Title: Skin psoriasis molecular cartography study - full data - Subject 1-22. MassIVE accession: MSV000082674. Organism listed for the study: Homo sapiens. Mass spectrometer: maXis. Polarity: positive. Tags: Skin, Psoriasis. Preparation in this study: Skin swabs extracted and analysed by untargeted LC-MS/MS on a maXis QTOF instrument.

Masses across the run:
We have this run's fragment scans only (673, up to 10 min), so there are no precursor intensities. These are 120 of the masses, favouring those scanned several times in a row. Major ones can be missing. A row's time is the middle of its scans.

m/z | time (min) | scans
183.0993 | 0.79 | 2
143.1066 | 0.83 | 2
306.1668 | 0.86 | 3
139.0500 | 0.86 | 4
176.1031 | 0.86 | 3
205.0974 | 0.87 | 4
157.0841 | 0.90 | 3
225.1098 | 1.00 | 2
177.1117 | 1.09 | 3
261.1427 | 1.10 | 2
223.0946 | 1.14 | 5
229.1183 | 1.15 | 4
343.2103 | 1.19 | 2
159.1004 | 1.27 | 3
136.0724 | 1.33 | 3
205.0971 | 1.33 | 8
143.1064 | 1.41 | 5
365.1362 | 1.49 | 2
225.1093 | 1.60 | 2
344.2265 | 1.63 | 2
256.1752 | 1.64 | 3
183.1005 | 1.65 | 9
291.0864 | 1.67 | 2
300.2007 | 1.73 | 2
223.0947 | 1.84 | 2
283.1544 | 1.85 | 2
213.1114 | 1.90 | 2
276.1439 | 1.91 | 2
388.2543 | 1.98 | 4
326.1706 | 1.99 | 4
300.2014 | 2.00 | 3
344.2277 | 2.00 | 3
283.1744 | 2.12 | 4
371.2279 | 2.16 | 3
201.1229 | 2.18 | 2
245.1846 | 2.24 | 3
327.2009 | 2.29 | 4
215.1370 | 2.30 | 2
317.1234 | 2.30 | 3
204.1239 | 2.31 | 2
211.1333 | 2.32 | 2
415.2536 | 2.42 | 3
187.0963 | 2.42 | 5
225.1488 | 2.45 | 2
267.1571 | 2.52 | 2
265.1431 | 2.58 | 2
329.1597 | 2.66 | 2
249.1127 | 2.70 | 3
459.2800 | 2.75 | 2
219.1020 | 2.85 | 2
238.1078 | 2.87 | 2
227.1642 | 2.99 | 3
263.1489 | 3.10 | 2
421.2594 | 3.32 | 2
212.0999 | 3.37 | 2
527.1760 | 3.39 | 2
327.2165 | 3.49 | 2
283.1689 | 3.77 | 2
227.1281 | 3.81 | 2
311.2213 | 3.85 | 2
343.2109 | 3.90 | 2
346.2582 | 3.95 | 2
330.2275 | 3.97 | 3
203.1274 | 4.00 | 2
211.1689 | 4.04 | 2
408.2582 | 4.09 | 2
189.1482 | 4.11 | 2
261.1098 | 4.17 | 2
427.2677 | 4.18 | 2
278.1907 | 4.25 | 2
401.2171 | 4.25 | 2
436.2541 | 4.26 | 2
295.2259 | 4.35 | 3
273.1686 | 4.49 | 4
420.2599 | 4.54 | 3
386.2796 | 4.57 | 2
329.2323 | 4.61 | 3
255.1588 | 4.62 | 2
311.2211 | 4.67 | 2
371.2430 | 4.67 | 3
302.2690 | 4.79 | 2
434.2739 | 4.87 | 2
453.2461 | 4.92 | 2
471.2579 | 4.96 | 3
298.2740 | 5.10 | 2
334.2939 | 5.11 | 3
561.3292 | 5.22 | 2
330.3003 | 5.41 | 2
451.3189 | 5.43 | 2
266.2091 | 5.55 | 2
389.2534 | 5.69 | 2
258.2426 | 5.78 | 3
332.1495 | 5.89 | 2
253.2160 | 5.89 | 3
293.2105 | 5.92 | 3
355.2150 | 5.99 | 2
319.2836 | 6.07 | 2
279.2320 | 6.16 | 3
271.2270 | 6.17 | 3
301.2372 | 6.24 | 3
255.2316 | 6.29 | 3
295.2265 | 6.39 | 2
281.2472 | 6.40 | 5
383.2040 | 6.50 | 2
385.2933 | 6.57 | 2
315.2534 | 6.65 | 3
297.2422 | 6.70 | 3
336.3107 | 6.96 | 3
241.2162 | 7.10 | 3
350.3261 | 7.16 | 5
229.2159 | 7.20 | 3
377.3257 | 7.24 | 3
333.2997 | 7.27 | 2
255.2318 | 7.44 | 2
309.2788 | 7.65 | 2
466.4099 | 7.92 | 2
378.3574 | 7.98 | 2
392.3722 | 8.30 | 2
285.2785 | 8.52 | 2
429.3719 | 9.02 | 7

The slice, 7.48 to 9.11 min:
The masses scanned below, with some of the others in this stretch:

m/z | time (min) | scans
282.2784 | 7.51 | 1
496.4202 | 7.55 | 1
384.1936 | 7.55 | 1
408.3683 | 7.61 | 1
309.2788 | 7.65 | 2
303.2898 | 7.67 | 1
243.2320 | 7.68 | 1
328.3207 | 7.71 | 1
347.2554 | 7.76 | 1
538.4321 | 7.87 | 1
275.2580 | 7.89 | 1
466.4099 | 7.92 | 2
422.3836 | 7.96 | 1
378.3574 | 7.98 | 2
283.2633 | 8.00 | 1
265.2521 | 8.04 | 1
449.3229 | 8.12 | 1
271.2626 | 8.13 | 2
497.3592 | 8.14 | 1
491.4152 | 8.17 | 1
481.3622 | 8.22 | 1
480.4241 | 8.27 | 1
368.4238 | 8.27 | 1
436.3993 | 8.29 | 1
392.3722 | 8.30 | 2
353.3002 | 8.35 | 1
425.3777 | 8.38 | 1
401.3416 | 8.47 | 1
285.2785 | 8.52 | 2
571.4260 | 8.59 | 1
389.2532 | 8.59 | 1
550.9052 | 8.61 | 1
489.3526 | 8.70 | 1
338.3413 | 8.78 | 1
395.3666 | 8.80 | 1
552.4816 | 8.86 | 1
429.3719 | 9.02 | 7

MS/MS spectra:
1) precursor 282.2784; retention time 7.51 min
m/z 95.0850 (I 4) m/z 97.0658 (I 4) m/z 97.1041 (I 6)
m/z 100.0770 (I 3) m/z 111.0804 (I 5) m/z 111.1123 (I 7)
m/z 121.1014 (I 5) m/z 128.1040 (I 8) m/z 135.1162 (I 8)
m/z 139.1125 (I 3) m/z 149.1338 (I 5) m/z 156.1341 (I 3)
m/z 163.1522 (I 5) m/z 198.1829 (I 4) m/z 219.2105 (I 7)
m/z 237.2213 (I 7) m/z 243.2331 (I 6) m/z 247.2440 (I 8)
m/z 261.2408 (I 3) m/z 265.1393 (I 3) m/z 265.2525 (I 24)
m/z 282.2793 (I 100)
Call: Ion formula C18H36NO+; adduct and structure open.

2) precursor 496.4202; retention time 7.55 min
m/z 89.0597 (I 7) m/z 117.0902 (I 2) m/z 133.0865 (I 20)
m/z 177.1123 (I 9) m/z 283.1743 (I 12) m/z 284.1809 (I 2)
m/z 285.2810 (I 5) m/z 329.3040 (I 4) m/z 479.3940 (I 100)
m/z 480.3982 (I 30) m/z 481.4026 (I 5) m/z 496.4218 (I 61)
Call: Tentatively 3,6,9,12,15,18-Hexaoxadotriacontan-1-ol, CCCCCCCCCCCCCCOCCOCCOCCOCCOCCOCCO or a related isomer (C26H54O7, [M+NH4]+). Class: Organooxygen compounds.
Peak assignments:
- 283.1743: C12H27O7+
- 479.3940: C26H55O7+ (loss of NH3)
- 496.4218: C26H58NO7+ precursor

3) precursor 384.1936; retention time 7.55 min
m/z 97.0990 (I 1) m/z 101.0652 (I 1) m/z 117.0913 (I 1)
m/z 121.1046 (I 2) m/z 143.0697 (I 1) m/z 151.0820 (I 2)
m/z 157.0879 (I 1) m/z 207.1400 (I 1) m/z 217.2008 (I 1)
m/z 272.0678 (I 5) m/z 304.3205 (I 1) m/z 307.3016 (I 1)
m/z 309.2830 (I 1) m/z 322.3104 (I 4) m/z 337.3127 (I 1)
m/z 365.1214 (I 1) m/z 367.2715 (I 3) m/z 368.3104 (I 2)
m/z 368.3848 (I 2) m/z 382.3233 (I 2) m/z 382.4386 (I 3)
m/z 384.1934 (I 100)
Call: Tentative composition C24H27NNaO2+. This ion alone may not settle the call.

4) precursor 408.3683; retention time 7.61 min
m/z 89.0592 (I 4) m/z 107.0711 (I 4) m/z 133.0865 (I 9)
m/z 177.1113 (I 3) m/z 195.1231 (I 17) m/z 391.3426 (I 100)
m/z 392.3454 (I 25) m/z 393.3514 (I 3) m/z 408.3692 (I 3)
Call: Tentatively 2-[2-[2-(2-tetradecoxyethoxy)ethoxy]ethoxy]ethanol, CCCCCCCCCCCCCCOCCOCCOCCOCCO or a related isomer (C22H46O5, [M+NH4]+). Class: Organooxygen compounds.
Peak assignments:
- 107.0711: C4H11O3+
- 195.1231: C8H19O5+
- 391.3426: C22H47O5+ (loss of NH3)
- 408.3692: C22H50NO5+ precursor

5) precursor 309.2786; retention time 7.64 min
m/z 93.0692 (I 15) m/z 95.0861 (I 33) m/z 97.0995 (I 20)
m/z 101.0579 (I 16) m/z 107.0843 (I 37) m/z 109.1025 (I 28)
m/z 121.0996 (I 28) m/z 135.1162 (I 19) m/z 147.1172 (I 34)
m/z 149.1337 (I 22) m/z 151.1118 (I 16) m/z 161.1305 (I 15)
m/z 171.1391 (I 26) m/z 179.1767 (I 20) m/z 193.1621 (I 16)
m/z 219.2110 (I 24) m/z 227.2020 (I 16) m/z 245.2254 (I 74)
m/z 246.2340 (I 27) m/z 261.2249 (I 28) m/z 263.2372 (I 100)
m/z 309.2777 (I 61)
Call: A weak lead: FA 18:2 ethyl ester, C20H36O2, [M+H]+.
Peak assignments:
- 93.0692: C7H9+
- 95.0861: C7H11+
- 107.0843: C8H11+
- 135.1162: C10H15+
- 147.1172: C11H15+
- 149.1337: C11H17+
- 151.1118: C10H15O+
- 171.1391: C10H19O2+
- 219.2110: C16H27+ (loss of C4H10O2)
- 227.2020: C14H27O2+ (loss of C6H10)
- 245.2254: C18H29+
- 246.2340: C18H30+•
- 263.2372: C18H31O+ (loss of C2H6O)
- 309.2777: C20H37O2+ precursor

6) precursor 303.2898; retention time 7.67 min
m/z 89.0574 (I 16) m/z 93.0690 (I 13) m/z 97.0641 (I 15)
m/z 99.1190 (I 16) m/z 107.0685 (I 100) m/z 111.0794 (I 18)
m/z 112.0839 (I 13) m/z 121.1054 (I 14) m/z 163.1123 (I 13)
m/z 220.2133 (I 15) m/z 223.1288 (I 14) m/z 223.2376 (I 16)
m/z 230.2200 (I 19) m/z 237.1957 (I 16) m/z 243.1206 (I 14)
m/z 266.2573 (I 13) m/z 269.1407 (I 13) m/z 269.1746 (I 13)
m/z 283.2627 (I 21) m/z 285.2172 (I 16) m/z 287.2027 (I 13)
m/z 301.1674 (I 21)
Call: Tentative composition C18H39O3+.

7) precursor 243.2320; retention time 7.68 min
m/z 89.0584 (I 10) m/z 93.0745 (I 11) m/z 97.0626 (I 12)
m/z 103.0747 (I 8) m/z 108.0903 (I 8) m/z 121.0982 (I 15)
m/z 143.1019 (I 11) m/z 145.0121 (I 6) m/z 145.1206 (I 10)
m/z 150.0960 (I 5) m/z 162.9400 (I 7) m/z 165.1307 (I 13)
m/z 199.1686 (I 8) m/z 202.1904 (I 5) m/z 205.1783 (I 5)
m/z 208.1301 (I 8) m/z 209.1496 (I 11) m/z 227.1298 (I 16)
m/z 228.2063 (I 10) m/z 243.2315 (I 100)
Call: Ion C15H31O2+, likely [M+H]+ of C15H30O2; structure open.

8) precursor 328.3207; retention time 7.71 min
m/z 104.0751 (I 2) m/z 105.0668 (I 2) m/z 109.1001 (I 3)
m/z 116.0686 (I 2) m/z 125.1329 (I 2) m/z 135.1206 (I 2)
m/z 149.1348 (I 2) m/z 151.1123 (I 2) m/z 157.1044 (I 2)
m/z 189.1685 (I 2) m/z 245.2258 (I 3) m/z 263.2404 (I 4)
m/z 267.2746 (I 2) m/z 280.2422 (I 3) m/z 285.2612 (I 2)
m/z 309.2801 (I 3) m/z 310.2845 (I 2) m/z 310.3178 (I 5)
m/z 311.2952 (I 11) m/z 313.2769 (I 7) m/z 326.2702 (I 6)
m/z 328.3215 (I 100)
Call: Ion formula C20H42NO2+; adduct and structure open.

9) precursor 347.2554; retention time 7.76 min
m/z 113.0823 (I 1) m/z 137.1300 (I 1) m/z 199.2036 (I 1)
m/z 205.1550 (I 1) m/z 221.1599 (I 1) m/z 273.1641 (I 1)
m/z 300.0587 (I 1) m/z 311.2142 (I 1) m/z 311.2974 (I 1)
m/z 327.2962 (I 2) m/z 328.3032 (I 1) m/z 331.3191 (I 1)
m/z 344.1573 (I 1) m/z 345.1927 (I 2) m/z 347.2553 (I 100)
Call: Tentative composition C20H36NaO3+. This ion alone may not settle the call.

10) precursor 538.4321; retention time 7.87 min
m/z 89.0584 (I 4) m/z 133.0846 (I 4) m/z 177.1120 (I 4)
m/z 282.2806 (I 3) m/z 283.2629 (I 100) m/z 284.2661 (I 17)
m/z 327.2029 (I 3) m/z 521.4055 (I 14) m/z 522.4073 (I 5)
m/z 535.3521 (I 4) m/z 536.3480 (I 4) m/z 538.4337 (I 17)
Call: [M+NH4]+ of C28H56O8; probably CCCCCCCCCCCCCCCC(=O)OCCOCCOCCOCCOCCOCCO or a near isomer. Class: Fatty Acyls.
Peak assignments:
- 283.2629: C18H35O2+
- 521.4055: C28H57O8+ (loss of NH3)
- 538.4337: C28H60NO8+ precursor

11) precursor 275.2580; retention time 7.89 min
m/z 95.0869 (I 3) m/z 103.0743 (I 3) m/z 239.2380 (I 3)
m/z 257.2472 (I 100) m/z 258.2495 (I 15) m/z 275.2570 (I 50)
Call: Ion C16H35O3+, likely [M+H]+ of C16H34O3; structure open.
Peak assignments:
- 257.2472: C16H33O2+ (loss of H2O)
- 275.2570: C16H35O3+ precursor

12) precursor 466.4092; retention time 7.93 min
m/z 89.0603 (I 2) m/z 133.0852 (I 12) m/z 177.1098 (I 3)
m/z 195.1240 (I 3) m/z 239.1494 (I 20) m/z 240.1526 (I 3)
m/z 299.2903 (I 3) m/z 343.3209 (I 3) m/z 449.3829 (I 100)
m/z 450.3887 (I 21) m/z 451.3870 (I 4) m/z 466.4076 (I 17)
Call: Tentatively CCCCCCCCCCCCCCCOCCOCCOCCOCCOCCO or a related isomer (C25H52O6, [M+NH4]+). Class: Organooxygen compounds.
Peak assignments:
- 239.1494: C10H23O6+
- 449.3829: C25H53O6+ (loss of NH3)
- 466.4076: C25H56NO6+ precursor

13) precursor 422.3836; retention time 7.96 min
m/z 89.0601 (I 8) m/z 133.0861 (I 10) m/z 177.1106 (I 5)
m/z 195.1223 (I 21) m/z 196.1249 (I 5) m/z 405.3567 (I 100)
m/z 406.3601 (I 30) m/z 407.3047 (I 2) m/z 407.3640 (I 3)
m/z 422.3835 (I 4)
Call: Tentatively 2-[2-[2-(2-pentadecoxyethoxy)ethoxy]ethoxy]ethanol, CCCCCCCCCCCCCCCOCCOCCOCCOCCO or a related isomer (C23H48O5, [M+NH4]+). Class: Organooxygen compounds.
Peak assignments:
- 195.1223: C8H19O5+
- 405.3567: C23H49O5+ (loss of NH3)
- 422.3835: C23H52NO5+ precursor

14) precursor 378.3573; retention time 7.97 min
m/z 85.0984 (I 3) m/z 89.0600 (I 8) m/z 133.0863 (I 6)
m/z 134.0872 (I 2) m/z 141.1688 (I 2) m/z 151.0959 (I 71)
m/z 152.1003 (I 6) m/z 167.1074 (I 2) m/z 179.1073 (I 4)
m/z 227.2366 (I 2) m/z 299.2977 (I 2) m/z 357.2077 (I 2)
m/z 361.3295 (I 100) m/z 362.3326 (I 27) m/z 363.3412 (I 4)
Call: Tentatively 2-[2-(2-pentadecoxyethoxy)ethoxy]ethanol, CCCCCCCCCCCCCCCOCCOCCOCCO or a related isomer (C21H44O4, [M+NH4]+). Class: Organooxygen compounds.
Peak assignments:
- 151.0959: C6H15O4+
- 361.3295: C21H45O4+ (loss of NH3)

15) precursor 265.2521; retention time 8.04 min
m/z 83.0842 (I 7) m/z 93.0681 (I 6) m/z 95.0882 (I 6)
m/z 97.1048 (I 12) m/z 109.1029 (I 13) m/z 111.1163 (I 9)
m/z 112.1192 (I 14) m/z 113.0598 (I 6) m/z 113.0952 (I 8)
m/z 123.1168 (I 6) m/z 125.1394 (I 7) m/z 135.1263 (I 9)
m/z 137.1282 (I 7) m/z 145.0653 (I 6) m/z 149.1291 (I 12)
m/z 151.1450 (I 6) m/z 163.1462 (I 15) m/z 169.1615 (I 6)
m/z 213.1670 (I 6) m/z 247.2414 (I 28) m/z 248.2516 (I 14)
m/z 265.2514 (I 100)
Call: Ion formula C18H33O+; adduct and structure open.

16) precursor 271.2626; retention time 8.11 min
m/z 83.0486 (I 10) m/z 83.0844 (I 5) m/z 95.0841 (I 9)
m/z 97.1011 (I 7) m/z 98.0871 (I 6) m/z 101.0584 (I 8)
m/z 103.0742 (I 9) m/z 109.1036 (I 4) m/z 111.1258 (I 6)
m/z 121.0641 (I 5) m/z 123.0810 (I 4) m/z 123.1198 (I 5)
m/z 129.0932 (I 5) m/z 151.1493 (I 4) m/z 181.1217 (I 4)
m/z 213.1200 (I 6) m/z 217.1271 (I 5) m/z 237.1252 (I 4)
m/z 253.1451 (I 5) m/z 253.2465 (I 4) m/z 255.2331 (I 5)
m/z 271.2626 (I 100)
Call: Tentative composition C17H35O2+.

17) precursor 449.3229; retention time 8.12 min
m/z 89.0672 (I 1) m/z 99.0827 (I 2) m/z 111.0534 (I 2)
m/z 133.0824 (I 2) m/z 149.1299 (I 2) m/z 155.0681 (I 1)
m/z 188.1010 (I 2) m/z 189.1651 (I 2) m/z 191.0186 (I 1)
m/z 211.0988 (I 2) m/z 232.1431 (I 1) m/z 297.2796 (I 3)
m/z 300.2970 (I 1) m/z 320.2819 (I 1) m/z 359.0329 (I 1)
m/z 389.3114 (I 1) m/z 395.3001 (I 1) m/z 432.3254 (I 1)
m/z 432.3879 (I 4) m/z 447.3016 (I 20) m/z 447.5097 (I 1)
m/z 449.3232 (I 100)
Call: No confident match or formula.

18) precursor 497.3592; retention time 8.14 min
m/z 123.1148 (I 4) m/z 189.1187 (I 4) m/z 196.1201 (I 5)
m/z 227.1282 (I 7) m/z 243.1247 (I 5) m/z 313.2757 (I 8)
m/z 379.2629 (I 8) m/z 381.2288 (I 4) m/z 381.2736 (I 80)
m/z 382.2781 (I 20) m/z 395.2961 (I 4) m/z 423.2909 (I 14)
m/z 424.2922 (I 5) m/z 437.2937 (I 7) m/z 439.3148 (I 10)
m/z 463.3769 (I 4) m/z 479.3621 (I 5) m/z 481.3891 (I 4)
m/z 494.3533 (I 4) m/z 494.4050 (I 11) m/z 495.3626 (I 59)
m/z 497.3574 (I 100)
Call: Tentative composition C30H50NaO4+.

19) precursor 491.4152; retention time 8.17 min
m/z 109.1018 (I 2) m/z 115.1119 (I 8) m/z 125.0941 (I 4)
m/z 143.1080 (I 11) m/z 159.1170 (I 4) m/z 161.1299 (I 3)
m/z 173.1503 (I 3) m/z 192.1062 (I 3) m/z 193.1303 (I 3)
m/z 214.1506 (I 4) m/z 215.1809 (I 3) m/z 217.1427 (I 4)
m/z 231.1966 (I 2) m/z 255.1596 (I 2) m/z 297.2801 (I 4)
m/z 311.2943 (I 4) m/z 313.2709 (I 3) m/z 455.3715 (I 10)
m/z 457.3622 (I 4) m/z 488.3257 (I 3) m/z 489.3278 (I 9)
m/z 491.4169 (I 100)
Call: Tentative composition C28H56N2NaO3+. This ion alone may not settle the call.
Peak assignments:
- 109.1018: C8H13+
- 115.1119: C7H15O+
- 125.0941: C6H14NaO+
- 159.1170: C12H15+
- 193.1303: C9H18N2NaO+
- 215.1809: C16H23+
- 231.1966: C13H27O3+
- 297.2801: C19H37O2+
- 311.2943: C20H39O2+
- 491.4169: C28H56N2NaO3+ precursor

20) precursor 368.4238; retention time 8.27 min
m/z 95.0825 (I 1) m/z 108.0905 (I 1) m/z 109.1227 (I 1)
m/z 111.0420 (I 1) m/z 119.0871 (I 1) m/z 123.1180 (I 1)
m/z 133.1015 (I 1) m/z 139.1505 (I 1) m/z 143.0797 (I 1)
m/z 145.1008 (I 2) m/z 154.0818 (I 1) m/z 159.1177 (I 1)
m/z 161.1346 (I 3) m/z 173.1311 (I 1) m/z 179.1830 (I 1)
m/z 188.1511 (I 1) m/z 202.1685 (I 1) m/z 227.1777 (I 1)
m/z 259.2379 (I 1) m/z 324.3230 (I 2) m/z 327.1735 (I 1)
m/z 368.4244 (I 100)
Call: By mass alone: 159.1177 C12H15+, 145.1008 C11H13+, 133.1015 C10H13+, 123.1180 C9H15+.

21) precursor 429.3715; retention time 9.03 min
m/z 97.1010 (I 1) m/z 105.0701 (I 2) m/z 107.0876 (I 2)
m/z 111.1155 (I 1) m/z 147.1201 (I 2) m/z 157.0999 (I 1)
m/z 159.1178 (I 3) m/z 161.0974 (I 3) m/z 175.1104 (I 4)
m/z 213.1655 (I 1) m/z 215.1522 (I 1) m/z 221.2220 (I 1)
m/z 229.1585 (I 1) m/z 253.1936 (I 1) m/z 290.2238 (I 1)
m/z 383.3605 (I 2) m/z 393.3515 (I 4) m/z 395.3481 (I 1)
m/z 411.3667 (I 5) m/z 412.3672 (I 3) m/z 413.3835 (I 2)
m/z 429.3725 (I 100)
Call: Tentative composition C29H49O2+.

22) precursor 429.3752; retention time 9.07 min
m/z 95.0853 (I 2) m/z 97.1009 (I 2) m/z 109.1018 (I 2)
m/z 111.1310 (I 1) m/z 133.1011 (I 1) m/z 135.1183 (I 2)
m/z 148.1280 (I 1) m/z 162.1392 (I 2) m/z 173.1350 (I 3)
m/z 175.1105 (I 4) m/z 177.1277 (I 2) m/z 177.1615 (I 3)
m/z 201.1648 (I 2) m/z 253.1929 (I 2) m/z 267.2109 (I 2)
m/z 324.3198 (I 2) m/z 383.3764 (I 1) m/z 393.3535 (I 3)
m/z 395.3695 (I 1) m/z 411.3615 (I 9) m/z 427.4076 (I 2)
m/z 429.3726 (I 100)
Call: Ion formula C29H49O2+; adduct and structure open. This scan alone may not settle the call.

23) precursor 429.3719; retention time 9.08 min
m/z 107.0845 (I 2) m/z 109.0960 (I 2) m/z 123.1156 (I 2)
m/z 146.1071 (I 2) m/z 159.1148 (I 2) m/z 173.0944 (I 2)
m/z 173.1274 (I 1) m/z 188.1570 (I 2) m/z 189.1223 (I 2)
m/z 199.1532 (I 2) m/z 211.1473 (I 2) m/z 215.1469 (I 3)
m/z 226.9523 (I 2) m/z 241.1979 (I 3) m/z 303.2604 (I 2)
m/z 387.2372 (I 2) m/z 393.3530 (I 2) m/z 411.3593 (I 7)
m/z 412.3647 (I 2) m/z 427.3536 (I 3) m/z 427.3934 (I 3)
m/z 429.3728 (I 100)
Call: Tentative composition C29H49O2+.

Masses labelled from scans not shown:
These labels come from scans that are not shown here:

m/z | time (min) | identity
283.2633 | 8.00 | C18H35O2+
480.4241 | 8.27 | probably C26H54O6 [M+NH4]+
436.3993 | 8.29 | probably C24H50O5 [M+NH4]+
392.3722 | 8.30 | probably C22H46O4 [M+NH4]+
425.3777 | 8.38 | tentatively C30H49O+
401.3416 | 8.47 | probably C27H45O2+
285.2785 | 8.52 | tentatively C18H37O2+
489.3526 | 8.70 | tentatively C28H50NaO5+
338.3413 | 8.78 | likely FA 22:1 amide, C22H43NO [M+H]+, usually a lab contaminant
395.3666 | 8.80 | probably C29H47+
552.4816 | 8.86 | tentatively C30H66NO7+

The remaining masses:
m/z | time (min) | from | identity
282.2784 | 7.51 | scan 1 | probably C18H36NO+
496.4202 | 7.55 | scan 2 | tentatively 3,6,9,12,15,18-Hexaoxadotriacontan-1-ol or an isomer, C26H54O7 [M+NH4]+, usually a lab contaminant
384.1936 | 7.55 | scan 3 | tentatively C24H27NNaO2+
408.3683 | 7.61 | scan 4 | tentatively 2-[2-[2-(2-tetradecoxyethoxy)ethoxy]ethoxy]ethanol or an isomer, C22H46O5 [M+NH4]+, usually a lab contaminant
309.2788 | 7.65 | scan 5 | tentatively FA 18:2 ethyl ester, C20H36O2 [M+H]+
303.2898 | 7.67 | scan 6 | tentatively C18H39O3+
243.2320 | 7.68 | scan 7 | probably C15H30O2 [M+H]+
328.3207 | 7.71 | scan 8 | probably C20H42NO2+
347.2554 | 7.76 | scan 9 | tentatively C20H36NaO3+
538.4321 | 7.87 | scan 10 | likely CCCCCCCCCCCCCCCC(=O)OCCOCCOCCOCCOCCOCCO or an isomer, C28H56O8 [M+NH4]+, usually a lab contaminant
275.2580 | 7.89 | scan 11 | probably C16H34O3 [M+H]+
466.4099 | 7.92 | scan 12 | tentatively CCCCCCCCCCCCCCCOCCOCCOCCOCCOCCO or an isomer, C25H52O6 [M+NH4]+, usually a lab contaminant
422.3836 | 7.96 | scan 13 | tentatively 2-[2-[2-(2-pentadecoxyethoxy)ethoxy]ethoxy]ethanol or an isomer, C23H48O5 [M+NH4]+, usually a lab contaminant
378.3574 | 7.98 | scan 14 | tentatively 2-[2-(2-pentadecoxyethoxy)ethoxy]ethanol or an isomer, C21H44O4 [M+NH4]+, usually a lab contaminant
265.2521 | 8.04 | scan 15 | probably C18H33O+
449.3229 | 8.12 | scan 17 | unknown
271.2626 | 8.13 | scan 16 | tentatively C17H35O2+
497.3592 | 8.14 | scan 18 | tentatively C30H50NaO4+
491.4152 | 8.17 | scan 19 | tentatively C28H56N2NaO3+
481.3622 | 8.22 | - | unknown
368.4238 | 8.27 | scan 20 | unknown
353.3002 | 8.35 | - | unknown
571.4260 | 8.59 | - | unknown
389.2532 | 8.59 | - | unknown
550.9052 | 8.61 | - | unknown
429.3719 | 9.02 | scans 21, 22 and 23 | tentatively C29H49O2+